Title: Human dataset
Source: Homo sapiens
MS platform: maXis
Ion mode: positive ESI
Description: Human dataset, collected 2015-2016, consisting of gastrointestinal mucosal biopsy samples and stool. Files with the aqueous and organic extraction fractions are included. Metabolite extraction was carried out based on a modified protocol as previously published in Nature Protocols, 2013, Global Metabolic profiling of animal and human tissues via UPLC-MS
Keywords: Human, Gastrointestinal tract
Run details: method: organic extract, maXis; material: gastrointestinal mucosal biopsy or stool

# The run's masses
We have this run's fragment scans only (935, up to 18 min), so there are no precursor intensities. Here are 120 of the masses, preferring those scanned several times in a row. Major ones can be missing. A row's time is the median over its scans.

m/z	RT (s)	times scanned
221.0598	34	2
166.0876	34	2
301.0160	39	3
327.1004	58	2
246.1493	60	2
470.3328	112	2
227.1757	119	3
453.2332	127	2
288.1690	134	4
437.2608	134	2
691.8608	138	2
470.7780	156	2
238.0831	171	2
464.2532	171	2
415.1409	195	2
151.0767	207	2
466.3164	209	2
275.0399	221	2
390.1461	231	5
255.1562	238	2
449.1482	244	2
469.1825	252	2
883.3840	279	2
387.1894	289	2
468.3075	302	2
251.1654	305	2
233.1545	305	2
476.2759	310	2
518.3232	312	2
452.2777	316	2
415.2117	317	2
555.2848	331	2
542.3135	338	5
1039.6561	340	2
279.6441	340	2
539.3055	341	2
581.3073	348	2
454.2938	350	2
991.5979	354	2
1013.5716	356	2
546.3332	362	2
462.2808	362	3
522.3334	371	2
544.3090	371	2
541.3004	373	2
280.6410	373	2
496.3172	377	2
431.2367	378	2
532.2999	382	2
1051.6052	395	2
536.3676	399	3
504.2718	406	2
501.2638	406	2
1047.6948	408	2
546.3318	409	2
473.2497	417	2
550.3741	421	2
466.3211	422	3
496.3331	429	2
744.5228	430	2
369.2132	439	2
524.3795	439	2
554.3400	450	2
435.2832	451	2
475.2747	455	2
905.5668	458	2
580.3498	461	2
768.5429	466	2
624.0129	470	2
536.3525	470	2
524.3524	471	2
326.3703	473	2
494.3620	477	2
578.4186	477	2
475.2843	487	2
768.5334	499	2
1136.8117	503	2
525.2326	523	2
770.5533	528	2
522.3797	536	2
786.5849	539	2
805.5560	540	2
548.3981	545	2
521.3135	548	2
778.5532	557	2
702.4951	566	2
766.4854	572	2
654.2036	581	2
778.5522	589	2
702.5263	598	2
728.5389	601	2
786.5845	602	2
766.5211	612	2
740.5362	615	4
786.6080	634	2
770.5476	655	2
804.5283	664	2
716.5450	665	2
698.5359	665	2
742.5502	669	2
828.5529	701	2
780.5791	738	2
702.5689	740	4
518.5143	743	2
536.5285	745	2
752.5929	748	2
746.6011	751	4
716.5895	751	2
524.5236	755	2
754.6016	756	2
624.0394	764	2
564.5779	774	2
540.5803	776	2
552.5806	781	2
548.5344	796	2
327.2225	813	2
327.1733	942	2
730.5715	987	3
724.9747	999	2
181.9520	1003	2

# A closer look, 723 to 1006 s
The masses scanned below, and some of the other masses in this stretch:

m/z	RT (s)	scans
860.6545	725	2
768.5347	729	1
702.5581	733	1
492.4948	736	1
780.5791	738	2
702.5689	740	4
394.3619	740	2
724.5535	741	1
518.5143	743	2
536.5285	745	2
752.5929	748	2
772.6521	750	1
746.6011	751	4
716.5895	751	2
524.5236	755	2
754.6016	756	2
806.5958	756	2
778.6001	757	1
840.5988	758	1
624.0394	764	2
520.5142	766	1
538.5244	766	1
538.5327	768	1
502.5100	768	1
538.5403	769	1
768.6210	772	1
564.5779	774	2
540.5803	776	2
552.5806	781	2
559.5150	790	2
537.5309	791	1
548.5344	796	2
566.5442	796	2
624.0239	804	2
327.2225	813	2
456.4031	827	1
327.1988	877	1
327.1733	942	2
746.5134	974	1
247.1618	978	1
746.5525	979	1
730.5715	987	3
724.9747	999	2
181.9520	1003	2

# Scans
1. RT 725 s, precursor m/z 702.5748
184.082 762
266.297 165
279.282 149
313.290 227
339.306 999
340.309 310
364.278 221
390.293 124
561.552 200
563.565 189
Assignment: Not annotated.

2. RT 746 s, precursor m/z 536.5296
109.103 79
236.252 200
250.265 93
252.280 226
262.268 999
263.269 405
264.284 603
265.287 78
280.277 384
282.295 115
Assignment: By mass alone: 109.103 C8H13+.

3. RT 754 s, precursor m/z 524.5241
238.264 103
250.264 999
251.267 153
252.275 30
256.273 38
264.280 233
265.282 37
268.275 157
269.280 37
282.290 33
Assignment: Candidate ion formulas, none certain: C37H66N+ 0.42; C34H70NS+ 0.09.

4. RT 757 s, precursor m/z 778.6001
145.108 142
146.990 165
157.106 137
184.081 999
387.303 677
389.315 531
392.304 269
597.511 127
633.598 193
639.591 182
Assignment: No confident match or formula.

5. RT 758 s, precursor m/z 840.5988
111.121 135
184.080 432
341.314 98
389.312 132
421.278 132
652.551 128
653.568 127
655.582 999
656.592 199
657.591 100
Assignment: No annotation.

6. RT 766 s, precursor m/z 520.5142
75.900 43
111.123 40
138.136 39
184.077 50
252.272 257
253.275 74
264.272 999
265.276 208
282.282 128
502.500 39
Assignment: Likely formula C34H67NO3 ([M+H-H2O]+, ion C34H66NO2+). Estimated probability 0.95. Class: Sphingolipids.
Peak formulas, by exact mass: m/z 282.282 C18H36NO+ | m/z 264.272 C18H34N+ | m/z 252.272 C17H34N+

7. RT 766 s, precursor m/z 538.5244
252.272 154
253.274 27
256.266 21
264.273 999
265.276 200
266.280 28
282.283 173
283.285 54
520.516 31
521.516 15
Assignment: Appears at about the same time as scan 6, and together they fit one molecule, C34H67NO3, as [M+H-H2O]+ there and [M+H]+ here. That would make the ion C34H68NO3+.
Peak formulas, by exact mass: m/z 282.283 C18H36NO+ | m/z 264.273 C18H34N+ | m/z 252.272 C17H34N+

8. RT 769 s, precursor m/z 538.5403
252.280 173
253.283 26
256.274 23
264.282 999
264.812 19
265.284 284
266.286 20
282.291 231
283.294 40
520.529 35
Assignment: Candidate ion formulas, none certain: C38H68N+ 0.39.

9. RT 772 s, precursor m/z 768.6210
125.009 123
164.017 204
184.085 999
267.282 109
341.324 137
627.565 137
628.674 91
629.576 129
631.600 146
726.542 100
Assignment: No annotation.

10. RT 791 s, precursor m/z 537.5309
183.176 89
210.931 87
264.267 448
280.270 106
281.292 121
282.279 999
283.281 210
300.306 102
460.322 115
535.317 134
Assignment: [M+H]+ of C34H68N2O2; a weak lead is N-[2-(hexadecanoylamino)ethyl]hexadecanamide, CCCCCCCCCCCCCCCC(=O)NCCNC(=O)CCCCCCCCCCCCCCC or something close to it. A better scan would help confirm this. Estimated probability 0.54.
Peak formulas, by exact mass: m/z 282.279 C18H36NO+ | m/z 264.267 C18H34N+ | m/z 183.176 C12H23O+

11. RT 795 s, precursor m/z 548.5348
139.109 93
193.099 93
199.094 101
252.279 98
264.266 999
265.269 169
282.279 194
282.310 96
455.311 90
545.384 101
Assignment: Ion formula probably C36H70NO2+.

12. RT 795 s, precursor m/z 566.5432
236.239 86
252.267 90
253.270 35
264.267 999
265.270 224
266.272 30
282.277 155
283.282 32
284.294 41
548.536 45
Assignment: Candidate ion formulas, none certain: C38H68N3+ 0.12.

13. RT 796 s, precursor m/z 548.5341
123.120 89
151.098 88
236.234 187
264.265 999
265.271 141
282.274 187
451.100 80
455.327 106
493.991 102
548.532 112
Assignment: Ion formula probably C36H70NO2+. A better scan would help confirm this. Some main peaks are unassigned, so the spectrum may be mixed.

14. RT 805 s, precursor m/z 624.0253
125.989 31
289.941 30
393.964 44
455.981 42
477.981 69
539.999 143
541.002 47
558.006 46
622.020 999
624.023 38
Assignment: Reads as inorganic or metal-containing ion. Estimated probability 0.80.

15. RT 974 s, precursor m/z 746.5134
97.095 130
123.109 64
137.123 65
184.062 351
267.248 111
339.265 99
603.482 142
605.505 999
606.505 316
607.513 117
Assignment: Ion formula probably C43H73NO7P+. Estimated probability 0.76. Class: Glycerophospholipids.
Peak formulas, by exact mass: m/z 607.513 C41H67O3+ (loss of C2H6NO4P) | m/z 605.505 C38H70O3P+ (loss of C5H3NO4) | m/z 339.265 C17H40O4P+ | m/z 184.062 C8H10NO4+

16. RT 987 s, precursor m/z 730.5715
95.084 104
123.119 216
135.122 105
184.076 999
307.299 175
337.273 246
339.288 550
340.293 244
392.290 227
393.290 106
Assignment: Ion formula probably C41H81NO7P+. Estimated probability 0.79.
Peak formulas, by exact mass: m/z 392.290 C20H43NO4P+ | m/z 339.288 C21H39O3+ | m/z 337.273 C21H37O3+ | m/z 307.299 C21H39O+ | m/z 123.119 C9H15+

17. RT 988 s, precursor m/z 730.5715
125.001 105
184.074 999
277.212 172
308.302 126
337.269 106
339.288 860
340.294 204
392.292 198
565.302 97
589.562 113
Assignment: Ion formula probably C41H81NO7P+. Estimated probability 0.79. Class: Glycerophospholipids.
Peak formulas, by exact mass: m/z 589.562 C39H73O3+ (loss of C2H8NO4P) | m/z 339.288 C21H39O3+ | m/z 184.074 C5H15NO4P+ | m/z 125.001 C2H6O4P+

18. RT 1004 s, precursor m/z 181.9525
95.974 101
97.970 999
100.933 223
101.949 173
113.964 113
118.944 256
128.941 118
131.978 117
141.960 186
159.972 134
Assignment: Reads as inorganic or metal-containing ion. A better scan would help confirm this. Estimated probability 0.73.

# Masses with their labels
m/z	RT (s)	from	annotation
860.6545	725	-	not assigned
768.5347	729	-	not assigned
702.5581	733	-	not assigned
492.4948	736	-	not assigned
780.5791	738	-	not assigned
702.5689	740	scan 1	not assigned
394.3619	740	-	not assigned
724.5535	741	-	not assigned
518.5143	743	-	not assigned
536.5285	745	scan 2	not assigned
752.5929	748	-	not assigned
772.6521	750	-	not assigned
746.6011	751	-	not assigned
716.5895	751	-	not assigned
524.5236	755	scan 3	not assigned
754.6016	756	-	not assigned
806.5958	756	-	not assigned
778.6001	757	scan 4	not assigned
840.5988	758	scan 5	not assigned
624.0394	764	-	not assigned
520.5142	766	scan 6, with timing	probably [M+H-H2O]+ of the molecule that gives 538.5244 (C34H67NO3)
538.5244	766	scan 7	probably C34H67NO3 [M+H]+
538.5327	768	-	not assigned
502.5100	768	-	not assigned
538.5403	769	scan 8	not assigned
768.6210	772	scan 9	not assigned
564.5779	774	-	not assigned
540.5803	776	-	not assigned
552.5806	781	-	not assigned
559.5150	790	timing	probably [M+Na]+ of the molecule that gives 537.5309 (tentatively N-[2-(hexadecanoylamino)ethyl]hexadecanamide or an isomer), usually a lab contaminant
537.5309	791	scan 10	tentatively N-[2-(hexadecanoylamino)ethyl]hexadecanamide or an isomer, C34H68N2O2 [M+H]+, usually a lab contaminant
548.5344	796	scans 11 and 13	tentatively C36H70NO2+
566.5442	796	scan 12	not assigned
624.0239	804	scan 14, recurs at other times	probably an inorganic or metal-containing ion (perhaps background, or a peak's tail)
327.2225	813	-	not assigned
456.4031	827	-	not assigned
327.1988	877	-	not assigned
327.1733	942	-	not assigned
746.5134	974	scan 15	tentatively C43H73NO7P+
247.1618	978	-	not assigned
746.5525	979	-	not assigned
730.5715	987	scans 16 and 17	tentatively C41H81NO7P+
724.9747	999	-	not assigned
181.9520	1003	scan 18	probably an inorganic or metal-containing ion

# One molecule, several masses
- At 766 s, 2 masses probably come from one molecule, C34H67NO3: 538.5244 [M+H]+ and 520.5142 [M+H-H2O]+.
- At 791 s, 2 masses probably come from one molecule, tentatively N-[2-(hexadecanoylamino)ethyl]hexadecanamide or an isomer (C34H68N2O2), usually a lab contaminant: 537.5309 [M+H]+ and 559.5150 [M+Na]+.